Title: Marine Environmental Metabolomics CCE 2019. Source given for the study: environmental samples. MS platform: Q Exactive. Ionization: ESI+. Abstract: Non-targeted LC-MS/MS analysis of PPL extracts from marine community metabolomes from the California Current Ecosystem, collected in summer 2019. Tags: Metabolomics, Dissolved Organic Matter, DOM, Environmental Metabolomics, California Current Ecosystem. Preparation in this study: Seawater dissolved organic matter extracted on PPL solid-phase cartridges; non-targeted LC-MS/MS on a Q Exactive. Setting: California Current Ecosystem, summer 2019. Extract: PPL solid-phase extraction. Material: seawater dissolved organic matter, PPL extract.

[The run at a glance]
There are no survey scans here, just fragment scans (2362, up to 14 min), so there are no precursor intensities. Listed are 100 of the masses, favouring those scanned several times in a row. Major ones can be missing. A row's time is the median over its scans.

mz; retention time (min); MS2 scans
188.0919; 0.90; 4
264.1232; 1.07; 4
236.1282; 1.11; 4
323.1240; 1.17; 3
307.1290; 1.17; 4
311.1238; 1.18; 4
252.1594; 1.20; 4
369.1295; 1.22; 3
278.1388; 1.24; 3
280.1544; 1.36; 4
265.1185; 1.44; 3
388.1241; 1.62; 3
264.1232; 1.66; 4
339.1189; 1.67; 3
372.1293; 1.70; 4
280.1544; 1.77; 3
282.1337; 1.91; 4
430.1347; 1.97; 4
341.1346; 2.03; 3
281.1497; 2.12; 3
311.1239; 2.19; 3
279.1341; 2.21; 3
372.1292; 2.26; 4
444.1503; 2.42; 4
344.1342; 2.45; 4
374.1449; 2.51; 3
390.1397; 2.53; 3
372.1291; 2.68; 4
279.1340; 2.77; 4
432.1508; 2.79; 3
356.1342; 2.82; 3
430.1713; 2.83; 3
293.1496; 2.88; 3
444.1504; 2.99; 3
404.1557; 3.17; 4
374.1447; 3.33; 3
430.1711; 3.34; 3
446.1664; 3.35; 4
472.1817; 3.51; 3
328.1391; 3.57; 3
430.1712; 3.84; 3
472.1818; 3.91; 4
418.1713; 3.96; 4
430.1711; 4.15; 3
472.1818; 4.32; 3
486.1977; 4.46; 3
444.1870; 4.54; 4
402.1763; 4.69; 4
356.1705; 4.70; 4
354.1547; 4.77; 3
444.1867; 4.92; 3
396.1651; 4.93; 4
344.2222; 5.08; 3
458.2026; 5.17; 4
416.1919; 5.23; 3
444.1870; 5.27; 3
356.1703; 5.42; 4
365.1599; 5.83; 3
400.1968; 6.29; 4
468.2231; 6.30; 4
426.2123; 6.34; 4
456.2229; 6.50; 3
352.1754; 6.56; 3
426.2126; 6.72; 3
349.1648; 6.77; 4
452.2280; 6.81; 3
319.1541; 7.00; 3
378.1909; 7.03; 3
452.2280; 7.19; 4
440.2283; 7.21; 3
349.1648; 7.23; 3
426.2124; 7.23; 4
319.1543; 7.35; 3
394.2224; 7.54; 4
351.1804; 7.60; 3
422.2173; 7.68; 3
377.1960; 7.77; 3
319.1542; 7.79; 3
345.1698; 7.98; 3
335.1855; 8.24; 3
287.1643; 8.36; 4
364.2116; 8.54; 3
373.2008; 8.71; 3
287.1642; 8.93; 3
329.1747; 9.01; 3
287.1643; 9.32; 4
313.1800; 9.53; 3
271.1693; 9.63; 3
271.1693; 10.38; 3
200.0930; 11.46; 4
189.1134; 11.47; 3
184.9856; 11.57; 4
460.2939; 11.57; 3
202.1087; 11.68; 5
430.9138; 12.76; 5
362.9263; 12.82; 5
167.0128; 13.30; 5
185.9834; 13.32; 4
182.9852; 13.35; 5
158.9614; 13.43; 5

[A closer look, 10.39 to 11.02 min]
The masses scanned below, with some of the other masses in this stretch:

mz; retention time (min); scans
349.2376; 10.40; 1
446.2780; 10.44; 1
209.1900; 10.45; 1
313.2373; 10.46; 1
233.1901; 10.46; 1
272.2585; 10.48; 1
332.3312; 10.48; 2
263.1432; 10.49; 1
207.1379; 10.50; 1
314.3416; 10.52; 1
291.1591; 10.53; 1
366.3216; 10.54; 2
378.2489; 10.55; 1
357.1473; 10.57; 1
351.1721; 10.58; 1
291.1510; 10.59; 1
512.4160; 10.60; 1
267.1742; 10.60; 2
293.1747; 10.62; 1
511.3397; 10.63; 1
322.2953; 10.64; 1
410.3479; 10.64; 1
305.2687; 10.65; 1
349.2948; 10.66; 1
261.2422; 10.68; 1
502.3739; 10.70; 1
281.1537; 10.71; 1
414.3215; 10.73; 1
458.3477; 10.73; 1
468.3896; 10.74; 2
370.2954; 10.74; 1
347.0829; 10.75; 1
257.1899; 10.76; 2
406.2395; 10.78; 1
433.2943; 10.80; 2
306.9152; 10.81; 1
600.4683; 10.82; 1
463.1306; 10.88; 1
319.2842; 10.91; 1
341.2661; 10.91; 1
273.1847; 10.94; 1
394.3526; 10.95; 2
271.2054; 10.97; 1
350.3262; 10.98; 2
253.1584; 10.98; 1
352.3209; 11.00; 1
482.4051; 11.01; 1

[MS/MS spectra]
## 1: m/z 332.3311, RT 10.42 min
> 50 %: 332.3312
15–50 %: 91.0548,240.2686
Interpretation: Benzyl-dimethyl-tetradecylammonium, CCCCCCCCCCCCCC[N+](C)(C)Cc1ccccc1 or a close isomer (C23H42N, [M]+). Confidence 0.97. Likely class: Benzene and substituted derivatives.
Peak assignments:
  332.3312 precursor
  91.0548 C7H7+

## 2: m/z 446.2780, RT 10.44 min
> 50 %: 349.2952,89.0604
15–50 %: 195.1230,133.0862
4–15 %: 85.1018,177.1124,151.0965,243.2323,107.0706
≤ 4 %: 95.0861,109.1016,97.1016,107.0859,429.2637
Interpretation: Tentatively CCCCCCCCCCCOCCOCCOCCOCCOS(=O)(=O)O or a related isomer (C19H40O8S, [M+NH4]+). Confidence 0.60. Likely class: Organic sulfuric acids and derivatives.
Peak assignments:
  349.2952 C19H41O5+ loss of H3NO3S
  243.2323 C15H31O2+
  195.1230 C8H19O5+
  177.1124 C8H17O4+
  151.0965 C6H15O4+
  133.0862 C6H13O3+
  107.0706 C4H11O3+
  89.0604 C4H9O2+
  85.1018 C6H13+

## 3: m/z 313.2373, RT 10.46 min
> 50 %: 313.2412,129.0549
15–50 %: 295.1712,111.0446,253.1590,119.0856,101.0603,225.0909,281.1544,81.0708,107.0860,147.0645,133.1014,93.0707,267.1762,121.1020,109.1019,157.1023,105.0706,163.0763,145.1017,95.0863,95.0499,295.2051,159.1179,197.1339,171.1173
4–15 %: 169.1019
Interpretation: By mass alone: 129.0549 C6H9O3+, 121.1020 C9H13+, 111.0446 C6H7O2+, 109.1019 C8H13+, 107.0860 C8H11+, 105.0706 C8H9+, 101.0603 C5H9O2+, 95.0863 C7H11+, 95.0499 C6H7O+, 93.0707 C7H9+, 81.0708 C6H9+.

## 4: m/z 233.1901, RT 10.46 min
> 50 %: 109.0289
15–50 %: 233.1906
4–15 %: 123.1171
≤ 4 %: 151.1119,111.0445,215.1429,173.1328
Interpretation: Ion formula C16H25O+; adduct and structure open. Some main peaks are unassigned, so the spectrum may be mixed.

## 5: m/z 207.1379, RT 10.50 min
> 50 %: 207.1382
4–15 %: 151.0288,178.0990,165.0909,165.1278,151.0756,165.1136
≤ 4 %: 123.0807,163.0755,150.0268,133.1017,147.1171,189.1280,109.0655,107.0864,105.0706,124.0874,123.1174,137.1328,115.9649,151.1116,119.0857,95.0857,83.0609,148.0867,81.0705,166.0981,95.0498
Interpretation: Ion formula C13H19O2+; adduct and structure open. Confidence 0.99.
Peak assignments:
  207.1382 precursor
  189.1280 C13H17O+ loss of H2O
  178.0990 C11H14O2+•
  165.1278 C11H17O+ loss of C2H2O
  165.0909 C10H13O2+ loss of C3H6
  163.0755 C10H11O2+ loss of C3H8
  151.1116 C10H15O+ loss of C3H4O
  151.0756 C9H11O2+ loss of C4H8
  147.1171 C11H15+ loss of C2H4O2
  137.1328 C10H17+ loss of C3H2O2
  133.1017 C10H13+ loss of C3H6O2
  123.1174 C9H15+ loss of C4H4O2
  123.0807 C8H11O+ loss of C5H8O
  119.0857 C9H11+ loss of C4H8O2
  109.0655 C7H9O+ loss of C6H10O
  107.0864 C8H11+
  105.0706 C8H9+
  95.0857 C7H11+
  95.0498 C6H7O+
  81.0705 C6H9+

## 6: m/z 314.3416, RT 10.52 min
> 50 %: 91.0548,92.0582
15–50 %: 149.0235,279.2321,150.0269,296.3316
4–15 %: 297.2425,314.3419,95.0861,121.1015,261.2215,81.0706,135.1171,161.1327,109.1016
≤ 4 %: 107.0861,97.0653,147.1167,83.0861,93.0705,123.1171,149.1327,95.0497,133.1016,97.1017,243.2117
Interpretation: Ion C20H44NO+, likely [M+H]+ of C20H43NO; structure open. Some main peaks are unassigned, so the spectrum may be mixed.

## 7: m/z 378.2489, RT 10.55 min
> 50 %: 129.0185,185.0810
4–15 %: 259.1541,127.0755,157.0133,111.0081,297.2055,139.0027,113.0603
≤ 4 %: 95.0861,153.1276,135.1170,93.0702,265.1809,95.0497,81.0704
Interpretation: [M+NH4]+ of C18H32O7; best candidate, uncertain: Tributyl citrate, CCCCOC(=O)CC(O)(CC(=O)OCCCC)C(=O)OCCCC. Confidence 0.58. Likely class: Carboxylic acids and derivatives.
Peak assignments:
  185.0810 C9H13O4+
  157.0133 C6H5O5+
  129.0185 C5H5O4+
  127.0755 C7H11O2+
  113.0603 C6H9O2+
  111.0081 C5H3O3+
Chance of each structure for C18H32O7 [M+NH4]+:
  Tributyl citrate, CCCCOC(=O)CC(O)(CC(=O)OCCCC)C(=O)OCCCC, p=0.58
  tris(2-methylpropyl) 2-hydroxypropane-1,2,3-tricarboxylate, CC(C)COC(=O)CC(O)(CC(=O)OCC(C)C)C(=O)OCC(C)C, p=0.10
  CCCCOC(=O)CC(O)(CC(=O)OCC(C)C)C(=O)OCC(C)C, p=0.04
  other, p=0.28

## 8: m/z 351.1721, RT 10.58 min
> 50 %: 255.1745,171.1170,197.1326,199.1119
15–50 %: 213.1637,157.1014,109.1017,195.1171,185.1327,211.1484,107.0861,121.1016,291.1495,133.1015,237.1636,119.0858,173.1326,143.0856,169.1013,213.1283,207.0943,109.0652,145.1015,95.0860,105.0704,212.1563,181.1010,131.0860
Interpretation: By mass alone: 173.1326 C13H17+, 171.1170 C13H15+, 169.1013 C13H13+, 143.0856 C11H11+, 133.1015 C10H13+, 131.0860 C10H11+, 121.1016 C9H13+, 119.0858 C9H11+, 109.1017 C8H13+, 109.0652 C7H9O+, 107.0861 C8H11+, 105.0704 C8H9+, 95.0860 C7H11+. Tentative formulas, best first: C19H28O4P+, score 0.22.

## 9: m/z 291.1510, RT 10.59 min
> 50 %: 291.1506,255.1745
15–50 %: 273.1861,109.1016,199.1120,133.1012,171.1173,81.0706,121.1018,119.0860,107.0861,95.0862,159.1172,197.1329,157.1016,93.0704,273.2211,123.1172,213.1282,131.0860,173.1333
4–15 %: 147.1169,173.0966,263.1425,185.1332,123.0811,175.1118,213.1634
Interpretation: Neutral losses: HCl to 255.1745. By mass alone: 173.1333 C13H17+, 171.1173 C13H15+, 159.1172 C12H15+, 147.1169 C11H15+, 133.1012 C10H13+, 131.0860 C10H11+, 123.1172 C9H15+, 123.0811 C8H11O+, 121.1018 C9H13+, 119.0860 C9H11+, 109.1016 C8H13+, 107.0861 C8H11+, 95.0862 C7H11+, 93.0704 C7H9+, 81.0706 C6H9+.

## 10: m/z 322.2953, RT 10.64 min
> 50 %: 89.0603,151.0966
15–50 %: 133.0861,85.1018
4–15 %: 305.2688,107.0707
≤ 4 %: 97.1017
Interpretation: Tentatively 2-[2-(2-undecoxyethoxy)ethoxy]ethanol, CCCCCCCCCCCOCCOCCOCCO or a related isomer (C17H36O4, [M+NH4]+). Confidence 0.69. Likely class: Organooxygen compounds.
Peak assignments:
  305.2688 C17H37O4+ loss of NH3
  151.0966 C6H15O4+
  107.0707 C4H11O3+
  85.1018 C6H13+

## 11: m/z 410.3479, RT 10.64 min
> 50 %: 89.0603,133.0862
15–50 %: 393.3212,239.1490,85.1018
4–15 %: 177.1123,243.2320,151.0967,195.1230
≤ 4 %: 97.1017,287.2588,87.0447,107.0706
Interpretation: Tentatively 2-[2-[2-[2-(2-undecoxyethoxy)ethoxy]ethoxy]ethoxy]ethanol, CCCCCCCCCCCOCCOCCOCCOCCOCCO or a related isomer (C21H44O6, [M+NH4]+). Confidence 0.66. Likely class: Organooxygen compounds.
Peak assignments:
  239.1490 C10H23O6+
  195.1230 C8H19O5+
  151.0967 C6H15O4+
  85.1018 C6H13+

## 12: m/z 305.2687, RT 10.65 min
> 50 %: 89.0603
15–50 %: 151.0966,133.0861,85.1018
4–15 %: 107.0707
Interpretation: Comes out with scan 10, and together they fit one molecule, C17H36O4, as [M+NH4]+ there and [M+H]+ here. Likely 2-[2-(2-undecoxyethoxy)ethoxy]ethanol, CCCCCCCCCCCOCCOCCOCCO or a close isomer (C17H36O4, [M+H]+). Confidence 0.71. Likely class: Organooxygen compounds.
Peak assignments:
  151.0966 C6H15O4+
  107.0707 C4H11O3+
  85.1018 C6H13+

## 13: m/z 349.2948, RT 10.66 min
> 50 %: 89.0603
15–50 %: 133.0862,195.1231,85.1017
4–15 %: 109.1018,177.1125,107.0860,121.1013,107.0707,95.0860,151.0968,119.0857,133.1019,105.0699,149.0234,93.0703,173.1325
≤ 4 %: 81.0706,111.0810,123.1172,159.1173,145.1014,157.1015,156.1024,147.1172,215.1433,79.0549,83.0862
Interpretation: Tentatively 2-[2-[2-(2-undecoxyethoxy)ethoxy]ethoxy]ethanol, CCCCCCCCCCCOCCOCCOCCOCCO or a related isomer (C19H40O5, [M+H]+). Confidence 0.53. Likely class: Organooxygen compounds.
Peak assignments:
  195.1231 C8H19O5+
  173.1325 C13H17+
  151.0968 C6H15O4+
  133.1019 C10H13+
  121.1013 C9H13+
  119.0857 C9H11+
  109.1018 C8H13+
  107.0860 C8H11+
  107.0707 C4H11O3+
  105.0699 C8H9+
  95.0860 C7H11+
  93.0703 C7H9+
  85.1017 C6H13+

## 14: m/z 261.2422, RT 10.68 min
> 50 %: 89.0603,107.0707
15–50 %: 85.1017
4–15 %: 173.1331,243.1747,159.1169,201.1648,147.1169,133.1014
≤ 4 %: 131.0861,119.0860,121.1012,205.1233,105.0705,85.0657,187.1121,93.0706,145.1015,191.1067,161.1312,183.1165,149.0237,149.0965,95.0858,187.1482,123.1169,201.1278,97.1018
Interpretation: Tentatively 2-(2-undecoxyethoxy)ethanol, CCCCCCCCCCCOCCOCCO or a related isomer (C15H32O3, [M+H]+). Confidence 0.69. Likely class: Organooxygen compounds.
Peak assignments:
  107.0707 C4H11O3+
  85.1017 C6H13+

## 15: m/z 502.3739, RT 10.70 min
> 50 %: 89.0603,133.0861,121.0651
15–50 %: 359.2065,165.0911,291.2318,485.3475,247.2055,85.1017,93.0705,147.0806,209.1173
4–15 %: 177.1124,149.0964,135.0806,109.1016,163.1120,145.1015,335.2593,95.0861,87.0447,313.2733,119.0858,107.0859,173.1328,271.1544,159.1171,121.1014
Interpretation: Ion C27H52NO7+, likely [M+NH4]+ of C27H48O7; structure open. Confidence 0.99. Likely class: Benzene and substituted derivatives.
Peak assignments:
  271.1544 C14H23O5+
  209.1173 C12H17O3+
  173.1328 C13H17+
  165.0911 C10H13O2+
  163.1120 C11H15O+
  159.1171 C12H15+
  149.0964 C10H13O+
  147.0806 C10H11O+
  135.0806 C9H11O+
  121.1014 C9H13+
  121.0651 C8H9O+
  119.0858 C9H11+
  109.1016 C8H13+
  107.0859 C8H11+
  95.0861 C7H11+
  93.0705 C7H9+
  87.0447 C4H7O2+
  85.1017 C6H13+
Chance of each structure for C27H48O7 [M+NH4]+:
  CCCCCCC(C)(C)c1ccc(OCCOCCOCCOCCOCCOCCO)cc1, p=0.21
  CCCCCCCCCc1ccc(OCCOCCOCCOCCOCCOCCO)cc1, p=0.14
  other, p=0.65

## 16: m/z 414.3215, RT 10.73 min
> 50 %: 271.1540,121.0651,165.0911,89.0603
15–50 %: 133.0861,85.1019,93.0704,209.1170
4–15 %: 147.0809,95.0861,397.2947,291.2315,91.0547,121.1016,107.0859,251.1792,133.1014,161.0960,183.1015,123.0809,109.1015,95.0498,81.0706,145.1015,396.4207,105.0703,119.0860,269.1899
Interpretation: Ion formula C23H44NO5+; adduct and structure open. Confidence 1.00.
Peak assignments:
  183.1015 C10H15O3+
  165.0911 C10H13O2+
  161.0960 C11H13O+
  147.0809 C10H11O+
  133.1014 C10H13+
  123.0809 C8H11O+
  121.1016 C9H13+
  121.0651 C8H9O+
  119.0860 C9H11+
  109.1015 C8H13+
  107.0859 C8H11+
  105.0703 C8H9+
  95.0861 C7H11+
  95.0498 C6H7O+
  93.0704 C7H9+
  91.0547 C7H7+
  85.1019 C6H13+
  81.0706 C6H9+

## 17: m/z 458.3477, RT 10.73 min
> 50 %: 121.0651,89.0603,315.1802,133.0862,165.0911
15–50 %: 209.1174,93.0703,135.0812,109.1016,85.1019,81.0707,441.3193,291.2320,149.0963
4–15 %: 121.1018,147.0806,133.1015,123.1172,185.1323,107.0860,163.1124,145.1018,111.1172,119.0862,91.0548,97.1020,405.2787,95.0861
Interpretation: Ion C25H48NO6+, likely [M+NH4]+ of C25H44O6; structure open. Confidence 0.95. Likely class: Benzene and substituted derivatives.
Peak assignments:
  209.1174 C12H17O3+
  185.1323 C14H17+
  165.0911 C10H13O2+
  163.1124 C11H15O+
  149.0963 C10H13O+
  147.0806 C10H11O+
  135.0812 C9H11O+
  133.1015 C10H13+
  123.1172 C9H15+
  121.1018 C9H13+
  121.0651 C8H9O+
  119.0862 C9H11+
  111.1172 C8H15+
  109.1016 C8H13+
  107.0860 C8H11+
  97.1020 C7H13+
  95.0861 C7H11+
  93.0703 C7H9+
  91.0548 C7H7+
  85.1019 C6H13+
  81.0707 C6H9+
Chance of each structure for C25H44O6 [M+NH4]+:
  CCCCCCC(C)(C)c1ccc(OCCOCCOCCOCCOCCO)cc1, p=0.28
  CCCCCCCCCc1ccc(OCCOCCOCCOCCOCCO)cc1, p=0.14
  other, p=0.58

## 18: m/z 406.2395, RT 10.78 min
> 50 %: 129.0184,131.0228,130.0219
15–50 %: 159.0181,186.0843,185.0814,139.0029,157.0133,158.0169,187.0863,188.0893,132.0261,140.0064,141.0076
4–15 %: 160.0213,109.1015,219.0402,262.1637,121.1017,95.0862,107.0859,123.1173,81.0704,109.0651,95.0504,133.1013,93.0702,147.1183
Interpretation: By mass alone: 133.1013 C10H13+, 123.1173 C9H15+, 121.1017 C9H13+, 109.1015 C8H13+, 109.0651 C7H9O+, 107.0859 C8H11+, 95.0862 C7H11+, 93.0702 C7H9+, 81.0704 C6H9+.

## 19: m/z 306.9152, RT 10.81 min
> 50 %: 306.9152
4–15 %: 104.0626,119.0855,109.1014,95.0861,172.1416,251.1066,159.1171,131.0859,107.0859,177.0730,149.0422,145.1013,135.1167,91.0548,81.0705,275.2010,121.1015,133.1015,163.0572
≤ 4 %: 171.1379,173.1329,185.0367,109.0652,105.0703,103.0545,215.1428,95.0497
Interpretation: By mass alone: 105.0703 C8H9+, 103.0545 C8H7+, 95.0861 C7H11+, 95.0497 C6H7O+, 91.0548 C7H7+, 81.0705 C6H9+.

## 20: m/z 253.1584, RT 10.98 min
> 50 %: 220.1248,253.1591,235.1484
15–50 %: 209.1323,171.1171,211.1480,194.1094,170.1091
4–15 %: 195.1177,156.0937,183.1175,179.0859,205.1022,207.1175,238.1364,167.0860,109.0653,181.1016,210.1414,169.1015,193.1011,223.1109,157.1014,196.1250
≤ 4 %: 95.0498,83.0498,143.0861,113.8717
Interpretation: Ion formula C18H21O+; adduct and structure open. Confidence 0.99.
Peak assignments:
  253.1591 precursor
  235.1484 C18H19+ loss of H2O
  220.1248 C17H16+•
  207.1175 C16H15+ loss of C2H6O
  205.1022 C16H13+
  195.1177 C15H15+ loss of C3H6O
  194.1094 C15H14+•
  193.1011 C15H13+ loss of C3H8O
  183.1175 C14H15+ loss of C4H6O
  181.1016 C14H13+ loss of C4H8O
  179.0859 C14H11+ loss of C4H10O
  171.1171 C13H15+ loss of C5H6O
  170.1091 C13H14+•
  169.1015 C13H13+ loss of C5H8O
  167.0860 C13H11+ loss of C5H10O
  156.0937 C12H12+•
  109.0653 C7H9O+

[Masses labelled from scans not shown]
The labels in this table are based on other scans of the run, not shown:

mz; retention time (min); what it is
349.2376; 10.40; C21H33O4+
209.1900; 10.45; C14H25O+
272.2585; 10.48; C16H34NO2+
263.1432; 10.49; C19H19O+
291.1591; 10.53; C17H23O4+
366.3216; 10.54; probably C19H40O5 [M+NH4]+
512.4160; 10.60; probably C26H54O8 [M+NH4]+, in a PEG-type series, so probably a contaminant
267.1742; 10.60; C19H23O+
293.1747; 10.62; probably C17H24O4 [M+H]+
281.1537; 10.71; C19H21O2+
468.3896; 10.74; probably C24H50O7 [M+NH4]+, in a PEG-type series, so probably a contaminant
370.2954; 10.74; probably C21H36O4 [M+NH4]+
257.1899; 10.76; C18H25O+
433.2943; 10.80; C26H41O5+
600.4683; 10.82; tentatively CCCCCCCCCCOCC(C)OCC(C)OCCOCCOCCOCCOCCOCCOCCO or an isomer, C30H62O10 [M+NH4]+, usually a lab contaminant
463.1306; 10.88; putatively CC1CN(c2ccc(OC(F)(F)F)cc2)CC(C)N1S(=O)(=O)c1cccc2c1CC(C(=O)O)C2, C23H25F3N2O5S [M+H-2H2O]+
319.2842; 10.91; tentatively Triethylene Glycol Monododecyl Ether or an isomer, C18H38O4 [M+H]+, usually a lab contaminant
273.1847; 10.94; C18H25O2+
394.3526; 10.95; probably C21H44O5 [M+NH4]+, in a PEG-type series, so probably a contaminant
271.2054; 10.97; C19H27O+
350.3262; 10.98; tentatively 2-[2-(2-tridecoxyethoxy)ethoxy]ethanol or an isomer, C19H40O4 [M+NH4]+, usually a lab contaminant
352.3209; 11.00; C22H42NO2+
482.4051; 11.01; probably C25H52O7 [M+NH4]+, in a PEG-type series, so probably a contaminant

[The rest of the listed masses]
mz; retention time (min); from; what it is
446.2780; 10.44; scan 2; tentatively CCCCCCCCCCCOCCOCCOCCOCCOS(=O)(=O)O or an isomer, C19H40O8S [M+NH4]+, usually a lab contaminant
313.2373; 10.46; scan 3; unlabelled
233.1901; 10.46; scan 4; probably C16H25O+ (the spectrum may be mixed)
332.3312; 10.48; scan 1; Benzyl-dimethyl-tetradecylammonium or an isomer, C23H42N [M]+, usually a lab contaminant
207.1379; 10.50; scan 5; C13H19O2+
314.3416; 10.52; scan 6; probably C20H43NO [M+H]+ (the spectrum may be mixed)
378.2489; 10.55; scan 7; tentatively Tributyl citrate, C18H32O7 [M+NH4]+, usually a lab contaminant
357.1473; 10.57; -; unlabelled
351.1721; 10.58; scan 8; unlabelled
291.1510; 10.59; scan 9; unlabelled
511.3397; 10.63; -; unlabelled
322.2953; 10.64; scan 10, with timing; probably [M+NH4]+ of the molecule that gives 305.2687 (likely 2-[2-(2-undecoxyethoxy)ethoxy]ethanol or an isomer), usually a lab contaminant
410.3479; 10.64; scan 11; tentatively 2-[2-[2-[2-(2-undecoxyethoxy)ethoxy]ethoxy]ethoxy]ethanol or an isomer, C21H44O6 [M+NH4]+, usually a lab contaminant
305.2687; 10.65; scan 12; likely 2-[2-(2-undecoxyethoxy)ethoxy]ethanol or an isomer, C17H36O4 [M+H]+, usually a lab contaminant
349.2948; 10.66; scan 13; tentatively 2-[2-[2-(2-undecoxyethoxy)ethoxy]ethoxy]ethanol or an isomer, C19H40O5 [M+H]+, usually a lab contaminant
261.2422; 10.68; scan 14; tentatively 2-(2-undecoxyethoxy)ethanol or an isomer, C15H32O3 [M+H]+, usually a lab contaminant
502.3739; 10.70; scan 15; probably C27H48O7 [M+NH4]+
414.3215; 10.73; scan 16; C23H44NO5+
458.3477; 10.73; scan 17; probably C25H44O6 [M+NH4]+
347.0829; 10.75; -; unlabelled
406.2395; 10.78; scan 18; unlabelled
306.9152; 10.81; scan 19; unlabelled
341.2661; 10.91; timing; probably [M+Na]+ of the molecule that gives 319.2842 (tentatively Triethylene Glycol Monododecyl Ether or an isomer), usually a lab contaminant
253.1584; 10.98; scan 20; C18H21O+

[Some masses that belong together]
- At 10.65 min, 2 masses probably come from one molecule, likely 2-[2-(2-undecoxyethoxy)ethoxy]ethanol or an isomer (C17H36O4), usually a lab contaminant: 305.2687 [M+H]+ and 322.2953 [M+NH4]+.
- At 10.91 min, 2 masses probably come from one molecule, tentatively Triethylene Glycol Monododecyl Ether or an isomer (C18H38O4), usually a lab contaminant: 319.2842 [M+H]+ and 341.2661 [M+Na]+.